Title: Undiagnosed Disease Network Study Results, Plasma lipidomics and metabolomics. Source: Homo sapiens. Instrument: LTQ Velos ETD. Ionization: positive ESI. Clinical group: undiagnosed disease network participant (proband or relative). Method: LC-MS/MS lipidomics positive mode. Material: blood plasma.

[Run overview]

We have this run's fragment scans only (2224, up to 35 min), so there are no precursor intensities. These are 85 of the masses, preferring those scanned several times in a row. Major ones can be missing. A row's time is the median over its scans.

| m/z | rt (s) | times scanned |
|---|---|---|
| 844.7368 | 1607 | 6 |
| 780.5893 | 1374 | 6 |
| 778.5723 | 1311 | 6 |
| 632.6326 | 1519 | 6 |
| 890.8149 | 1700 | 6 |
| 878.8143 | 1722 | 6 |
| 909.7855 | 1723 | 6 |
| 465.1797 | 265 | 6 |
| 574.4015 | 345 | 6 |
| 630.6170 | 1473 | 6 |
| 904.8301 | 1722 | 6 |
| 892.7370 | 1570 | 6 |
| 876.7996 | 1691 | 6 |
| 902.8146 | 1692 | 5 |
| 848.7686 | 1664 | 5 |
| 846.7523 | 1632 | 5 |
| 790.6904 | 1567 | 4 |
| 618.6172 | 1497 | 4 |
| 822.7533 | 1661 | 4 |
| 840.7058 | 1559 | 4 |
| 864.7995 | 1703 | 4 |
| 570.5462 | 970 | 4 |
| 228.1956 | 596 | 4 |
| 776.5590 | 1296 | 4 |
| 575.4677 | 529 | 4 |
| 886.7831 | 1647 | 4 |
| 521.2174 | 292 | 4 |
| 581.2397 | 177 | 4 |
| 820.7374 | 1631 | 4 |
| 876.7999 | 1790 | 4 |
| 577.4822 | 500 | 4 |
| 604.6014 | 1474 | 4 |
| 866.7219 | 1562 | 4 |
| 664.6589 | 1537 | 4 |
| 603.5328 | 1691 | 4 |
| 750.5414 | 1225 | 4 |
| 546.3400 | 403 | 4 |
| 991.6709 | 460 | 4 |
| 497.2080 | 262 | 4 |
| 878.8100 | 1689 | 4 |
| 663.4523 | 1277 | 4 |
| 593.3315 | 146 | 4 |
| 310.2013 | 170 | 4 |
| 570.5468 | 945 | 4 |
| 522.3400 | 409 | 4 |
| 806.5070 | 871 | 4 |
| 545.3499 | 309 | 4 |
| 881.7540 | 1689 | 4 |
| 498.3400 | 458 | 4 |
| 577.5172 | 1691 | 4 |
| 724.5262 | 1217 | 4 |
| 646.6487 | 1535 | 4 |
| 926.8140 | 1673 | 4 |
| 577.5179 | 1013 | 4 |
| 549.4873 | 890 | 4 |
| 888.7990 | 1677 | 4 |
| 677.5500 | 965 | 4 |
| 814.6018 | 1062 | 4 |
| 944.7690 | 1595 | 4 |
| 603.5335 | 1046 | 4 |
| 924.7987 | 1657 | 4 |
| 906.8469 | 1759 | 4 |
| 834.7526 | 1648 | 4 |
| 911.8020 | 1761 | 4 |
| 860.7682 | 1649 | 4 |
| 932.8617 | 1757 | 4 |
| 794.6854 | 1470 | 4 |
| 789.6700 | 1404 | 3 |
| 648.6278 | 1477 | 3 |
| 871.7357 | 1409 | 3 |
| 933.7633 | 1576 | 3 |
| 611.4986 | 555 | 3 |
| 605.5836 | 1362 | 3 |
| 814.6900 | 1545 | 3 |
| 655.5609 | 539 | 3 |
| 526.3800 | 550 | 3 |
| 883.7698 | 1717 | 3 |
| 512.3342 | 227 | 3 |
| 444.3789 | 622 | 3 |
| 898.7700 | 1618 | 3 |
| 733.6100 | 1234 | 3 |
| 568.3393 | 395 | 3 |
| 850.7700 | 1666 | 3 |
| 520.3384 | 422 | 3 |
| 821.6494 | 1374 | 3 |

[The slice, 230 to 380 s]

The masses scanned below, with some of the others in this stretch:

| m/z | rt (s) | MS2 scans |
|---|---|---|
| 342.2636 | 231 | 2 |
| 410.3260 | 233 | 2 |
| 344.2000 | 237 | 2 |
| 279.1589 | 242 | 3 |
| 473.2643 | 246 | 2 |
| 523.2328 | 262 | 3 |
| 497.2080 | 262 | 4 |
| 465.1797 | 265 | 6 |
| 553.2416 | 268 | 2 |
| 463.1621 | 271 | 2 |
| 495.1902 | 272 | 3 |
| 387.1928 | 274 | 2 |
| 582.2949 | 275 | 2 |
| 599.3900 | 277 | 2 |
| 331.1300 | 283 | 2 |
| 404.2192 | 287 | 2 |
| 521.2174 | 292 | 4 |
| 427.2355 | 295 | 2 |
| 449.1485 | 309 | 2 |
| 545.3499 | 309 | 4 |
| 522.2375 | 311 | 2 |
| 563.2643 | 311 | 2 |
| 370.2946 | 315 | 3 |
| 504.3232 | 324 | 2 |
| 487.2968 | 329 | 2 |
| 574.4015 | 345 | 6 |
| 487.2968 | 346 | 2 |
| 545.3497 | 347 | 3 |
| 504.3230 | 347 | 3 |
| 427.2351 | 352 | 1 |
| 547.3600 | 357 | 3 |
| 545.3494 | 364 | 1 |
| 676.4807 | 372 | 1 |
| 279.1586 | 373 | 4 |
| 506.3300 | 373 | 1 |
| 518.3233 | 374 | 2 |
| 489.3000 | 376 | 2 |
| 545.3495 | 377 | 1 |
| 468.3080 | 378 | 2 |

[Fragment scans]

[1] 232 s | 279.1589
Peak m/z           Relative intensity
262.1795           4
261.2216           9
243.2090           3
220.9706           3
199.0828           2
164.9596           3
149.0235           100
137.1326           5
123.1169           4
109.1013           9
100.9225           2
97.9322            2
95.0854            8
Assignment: [M+H]+ of C16H22O4; a weak lead is Dibutyl phthalate, CCCCOC(=O)c1ccccc1C(=O)OCCCC or something close to it. Likely class: Benzene and substituted derivatives.
Assigned peaks:
- 95.0854 C7H11+
- 109.1013 C8H13+
- 123.1169 C9H15+
- 137.1326 C10H17+
- 149.0235 C8H5O3+

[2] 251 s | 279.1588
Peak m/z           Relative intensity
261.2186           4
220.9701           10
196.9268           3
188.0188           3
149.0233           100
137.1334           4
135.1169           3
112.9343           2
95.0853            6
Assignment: C16H23O4+; most likely C16H22O4 as [M+H]+. No structure assigned. Likely class: Benzene and substituted derivatives.
Assigned peaks:
- 95.0853 C7H11+
- 149.0233 C8H5O3+

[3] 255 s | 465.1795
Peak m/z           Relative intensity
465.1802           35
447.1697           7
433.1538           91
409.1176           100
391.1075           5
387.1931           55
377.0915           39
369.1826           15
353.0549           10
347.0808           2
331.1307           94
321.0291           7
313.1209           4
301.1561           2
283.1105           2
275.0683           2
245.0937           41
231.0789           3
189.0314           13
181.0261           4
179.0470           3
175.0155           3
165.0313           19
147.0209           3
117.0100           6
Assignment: Ranked ion formulas (unconfirmed): C20H35O8P2+, score 0.63. Top candidate: [M+H]+ of C20H34O8P2. Under C20H35O8P2+: fragments: 447.1697 C20H33O7P2+, 433.1538 C19H31O7P2+, 409.1176 C16H27O8P2+, 391.1075 C16H25O7P2+, 377.0915 C15H23O7P2+, 369.1826 C19H30O5P+, 353.0549 C12H19O8P2+, 321.0291 C11H15O7P2+, 313.1209 C15H22O5P+, 245.0937 C11H18O4P+, 189.0314 C7H10O4P+, 165.0313 C5H10O4P+. Precursor loses CH4O to 433.1538, C4H8 to 409.1176.

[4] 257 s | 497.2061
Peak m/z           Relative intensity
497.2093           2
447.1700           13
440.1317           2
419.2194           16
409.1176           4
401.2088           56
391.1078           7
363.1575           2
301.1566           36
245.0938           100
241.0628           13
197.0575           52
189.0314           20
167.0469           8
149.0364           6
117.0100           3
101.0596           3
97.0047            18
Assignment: Best ion formula, uncertain: C21H39O9P2+.
Assigned peaks:
- 97.0047 CH6O3P+
- 149.0364 C5H10O3P+
- 167.0469 C5H12O4P+
- 189.0314 C7H10O4P+
- 197.0575 C6H14O5P+
- 241.0628 C11H14O4P+
- 245.0938 C11H18O4P+
- 301.1566 C15H26O4P+
- 401.2088 C20H34O6P+ (CH5O3P lost)
- 409.1176 C16H27O8P2+ (C5H12O lost)
- 447.1700 C20H33O7P2+
- 497.2093 C21H39O9P2+ (precursor)

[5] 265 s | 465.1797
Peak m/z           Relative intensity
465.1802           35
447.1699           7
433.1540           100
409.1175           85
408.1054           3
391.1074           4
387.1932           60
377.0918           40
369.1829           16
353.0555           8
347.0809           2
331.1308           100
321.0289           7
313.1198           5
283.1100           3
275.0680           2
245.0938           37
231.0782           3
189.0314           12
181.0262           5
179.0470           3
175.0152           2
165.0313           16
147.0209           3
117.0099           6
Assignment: Ranked ion formulas (unconfirmed): C20H35O8P2+, score 0.57. Top candidate: [M+H]+ of C20H34O8P2. Under C20H35O8P2+: assigned product ions: 447.1699 C20H33O7P2+, 433.1540 C19H31O7P2+, 409.1175 C16H27O8P2+, 377.0918 C15H23O7P2+, 369.1829 C19H30O5P+, 353.0555 C12H19O8P2+, 321.0289 C11H15O7P2+, 313.1198 C15H22O5P+, 245.0938 C11H18O4P+, 189.0314 C7H10O4P+, 181.0262 C5H10O5P+, 165.0313 C5H10O4P+. Precursor loses CH4O to 433.1540, C4H8 to 409.1175.

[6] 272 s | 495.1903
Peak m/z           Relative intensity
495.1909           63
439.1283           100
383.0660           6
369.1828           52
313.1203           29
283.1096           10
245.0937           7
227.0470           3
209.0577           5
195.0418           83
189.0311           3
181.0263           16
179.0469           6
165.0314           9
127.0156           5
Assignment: Ranked ion formulas (unconfirmed): C21H37O9P2+, score 0.82. Top candidate: [M+H]+ of C21H36O9P2. Under C21H37O9P2+: fragment formulas: 439.1283 C17H29O9P2+, 383.0660 C13H21O9P2+, 369.1828 C19H30O5P+, 313.1203 C15H22O5P+, 283.1096 C14H20O4P+, 245.0937 C11H18O4P+, 209.0577 C7H14O5P+, 195.0418 C6H12O5P+, 181.0263 C5H10O5P+, 179.0469 C6H12O4P+, 165.0314 C5H10O4P+, 127.0156 C2H8O4P+. Precursor loses C4H8 to 439.1283.

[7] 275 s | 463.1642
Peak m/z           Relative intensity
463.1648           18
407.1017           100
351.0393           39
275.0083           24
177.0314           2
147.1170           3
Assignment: Ranked ion formulas (unconfirmed): C21H27N4O6S+, score 0.18; C20H33O8P2+, score 0.16. Precursor loses C4H8 to 407.1017.

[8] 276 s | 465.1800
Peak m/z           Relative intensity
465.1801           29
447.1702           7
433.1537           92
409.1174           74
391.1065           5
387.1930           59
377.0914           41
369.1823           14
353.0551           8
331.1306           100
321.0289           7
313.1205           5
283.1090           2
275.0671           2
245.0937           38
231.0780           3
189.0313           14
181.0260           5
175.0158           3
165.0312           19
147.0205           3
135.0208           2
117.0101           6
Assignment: Ranked ion formulas (unconfirmed): C20H35O8P2+, score 0.38. Precursor loses CH4O to 433.1537, C4H8 to 409.1174.

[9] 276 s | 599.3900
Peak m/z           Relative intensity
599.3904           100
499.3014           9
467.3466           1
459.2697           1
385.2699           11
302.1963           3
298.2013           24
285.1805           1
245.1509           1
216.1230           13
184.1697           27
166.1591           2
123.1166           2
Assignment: Ranked ion formulas (unconfirmed): C31H55N2O9+, score 0.28. Low-mass fragments fit 166.1591 C11H20N+, 123.1166 C9H15+.

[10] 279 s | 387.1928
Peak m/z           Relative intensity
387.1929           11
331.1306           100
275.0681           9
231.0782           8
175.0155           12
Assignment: Best ion formula, uncertain: C22H23N6O+. May be an in-source fragment.
Assigned peaks:
- 331.1306 C18H15N6O+ (C4H8 lost)
- 387.1929 C22H23N6O+ (precursor)

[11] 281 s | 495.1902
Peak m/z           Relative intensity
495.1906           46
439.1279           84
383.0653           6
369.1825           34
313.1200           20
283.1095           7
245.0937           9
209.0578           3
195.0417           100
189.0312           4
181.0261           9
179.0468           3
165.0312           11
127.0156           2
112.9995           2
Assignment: Ranked ion formulas (unconfirmed): C21H37O9P2+, score 0.85. Top candidate: [M+H]+ of C21H36O9P2. Under C21H37O9P2+: assigned product ions: 439.1279 C17H29O9P2+, 383.0653 C13H21O9P2+, 369.1825 C19H30O5P+, 313.1200 C15H22O5P+, 283.1095 C14H20O4P+, 245.0937 C11H18O4P+, 195.0417 C6H12O5P+, 181.0261 C5H10O5P+, 165.0312 C5H10O4P+. Precursor loses C4H8 to 439.1279.

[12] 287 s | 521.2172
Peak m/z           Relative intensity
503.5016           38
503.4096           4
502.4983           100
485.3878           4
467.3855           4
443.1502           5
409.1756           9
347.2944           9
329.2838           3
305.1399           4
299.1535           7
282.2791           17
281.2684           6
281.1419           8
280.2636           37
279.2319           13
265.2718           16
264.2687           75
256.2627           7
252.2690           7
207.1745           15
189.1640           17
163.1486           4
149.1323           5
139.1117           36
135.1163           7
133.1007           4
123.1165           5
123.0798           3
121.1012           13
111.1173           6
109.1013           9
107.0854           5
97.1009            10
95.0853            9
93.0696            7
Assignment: Low-mass fragments fit 139.1117 C9H15O+, 135.1163 C10H15+, 121.1012 C9H13+, 111.1173 C8H15+, 109.1013 C8H13+, 97.1009 C7H13+, 95.0853 C7H11+, 93.0696 C7H9+.

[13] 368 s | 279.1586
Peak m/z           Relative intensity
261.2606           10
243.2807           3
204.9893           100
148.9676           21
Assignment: Composition C16H23O4+; not identified further. A better scan would help confirm this. Much of the strong signal is not assigned to this ion.

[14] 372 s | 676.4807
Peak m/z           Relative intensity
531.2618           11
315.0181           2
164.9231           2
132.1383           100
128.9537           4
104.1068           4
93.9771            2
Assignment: Ranked ion formulas (unconfirmed): C36H72NO6P2+, score 0.27. Low-mass fragments fit 132.1383 C7H18NO+.

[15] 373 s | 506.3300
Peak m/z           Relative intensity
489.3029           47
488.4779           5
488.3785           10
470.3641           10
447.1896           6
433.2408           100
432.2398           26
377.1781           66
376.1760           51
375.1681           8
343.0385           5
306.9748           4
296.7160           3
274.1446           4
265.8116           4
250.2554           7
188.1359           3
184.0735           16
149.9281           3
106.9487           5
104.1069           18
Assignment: Precursor loses NH3 to 489.3029. Low-mass fragments fit 104.1069 C5H14NO+. Possible markers: 104.1069 (choline).

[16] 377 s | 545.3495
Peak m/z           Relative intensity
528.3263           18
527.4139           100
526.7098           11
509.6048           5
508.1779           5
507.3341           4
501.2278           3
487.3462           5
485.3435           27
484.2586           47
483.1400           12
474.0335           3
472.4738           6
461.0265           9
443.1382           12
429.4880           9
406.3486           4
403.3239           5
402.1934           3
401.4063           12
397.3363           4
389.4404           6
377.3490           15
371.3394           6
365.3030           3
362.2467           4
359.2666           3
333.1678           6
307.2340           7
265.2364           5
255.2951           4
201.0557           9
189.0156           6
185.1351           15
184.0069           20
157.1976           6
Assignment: Best ion formula, uncertain: C31H50N2O4P+. This ion alone may not settle the call. Much of the strong signal is not assigned to this ion.

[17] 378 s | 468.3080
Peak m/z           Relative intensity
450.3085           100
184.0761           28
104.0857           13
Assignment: Best ion formula, uncertain: C22H47NO7P+. Much of the strong signal is not assigned to this ion.

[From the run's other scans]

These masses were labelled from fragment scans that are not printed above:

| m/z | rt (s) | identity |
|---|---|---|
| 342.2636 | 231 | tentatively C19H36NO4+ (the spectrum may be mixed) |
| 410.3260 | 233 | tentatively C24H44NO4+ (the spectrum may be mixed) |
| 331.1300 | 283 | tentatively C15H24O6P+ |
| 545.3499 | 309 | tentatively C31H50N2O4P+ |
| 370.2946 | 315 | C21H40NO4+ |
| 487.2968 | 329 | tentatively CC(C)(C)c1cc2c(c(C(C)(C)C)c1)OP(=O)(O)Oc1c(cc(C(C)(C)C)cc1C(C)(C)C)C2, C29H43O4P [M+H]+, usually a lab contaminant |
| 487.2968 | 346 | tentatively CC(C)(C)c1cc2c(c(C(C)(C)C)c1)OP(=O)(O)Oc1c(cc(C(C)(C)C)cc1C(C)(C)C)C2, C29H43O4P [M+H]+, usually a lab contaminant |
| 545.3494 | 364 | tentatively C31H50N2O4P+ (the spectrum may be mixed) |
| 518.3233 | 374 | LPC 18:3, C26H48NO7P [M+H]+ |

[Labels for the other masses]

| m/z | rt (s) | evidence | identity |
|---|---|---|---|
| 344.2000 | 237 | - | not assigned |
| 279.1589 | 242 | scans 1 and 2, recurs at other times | tentatively Dibutyl phthalate or an isomer, C16H22O4 [M+H]+, usually a lab contaminant (perhaps background, or a peak's tail) |
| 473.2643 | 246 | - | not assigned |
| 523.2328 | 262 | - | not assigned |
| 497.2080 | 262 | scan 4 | tentatively C21H39O9P2+ |
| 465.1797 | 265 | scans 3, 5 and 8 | not assigned |
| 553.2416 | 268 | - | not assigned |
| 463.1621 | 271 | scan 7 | not assigned |
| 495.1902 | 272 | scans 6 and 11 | not assigned |
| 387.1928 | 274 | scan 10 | tentatively C22H23N6O+ |
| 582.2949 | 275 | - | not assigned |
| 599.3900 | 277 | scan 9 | not assigned |
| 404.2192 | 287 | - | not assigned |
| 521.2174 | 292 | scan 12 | not assigned |
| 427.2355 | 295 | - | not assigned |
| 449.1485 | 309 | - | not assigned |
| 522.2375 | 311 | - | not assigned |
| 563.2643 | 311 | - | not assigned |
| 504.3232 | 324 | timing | probably [M+NH4]+ of the molecule that gives 487.2968 (C29H43O4P), usually a lab contaminant |
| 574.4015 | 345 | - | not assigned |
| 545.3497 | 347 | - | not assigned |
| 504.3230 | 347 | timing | probably [M+NH4]+ of the molecule that gives 487.2968 (C29H43O4P), usually a lab contaminant |
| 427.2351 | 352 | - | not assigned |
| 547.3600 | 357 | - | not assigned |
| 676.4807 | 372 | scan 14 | not assigned |
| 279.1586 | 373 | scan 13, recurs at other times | probably C16H23O4+ (the spectrum may be mixed) (perhaps background, or a peak's tail) |
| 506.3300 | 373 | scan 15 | not assigned |
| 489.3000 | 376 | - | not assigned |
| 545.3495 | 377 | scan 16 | tentatively C31H50N2O4P+ (the spectrum may be mixed) |
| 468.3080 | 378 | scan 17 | tentatively C22H47NO7P+ (the spectrum may be mixed) |

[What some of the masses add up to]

- At 329 s, 2 masses probably come from one molecule, tentatively CC(C)(C)c1cc2c(c(C(C)(C)C)c1)OP(=O)(O)Oc1c(cc(C(C)(C)C)cc1C(C)(C)C)C2 (C29H43O4P), usually a lab contaminant: 487.2968 [M+H]+ and 504.3232 [M+NH4]+.
- At 346 s, 2 masses probably come from one molecule, tentatively CC(C)(C)c1cc2c(c(C(C)(C)C)c1)OP(=O)(O)Oc1c(cc(C(C)(C)C)cc1C(C)(C)C)C2 (C29H43O4P), usually a lab contaminant: 487.2968 [M+H]+ and 504.3230 [M+NH4]+.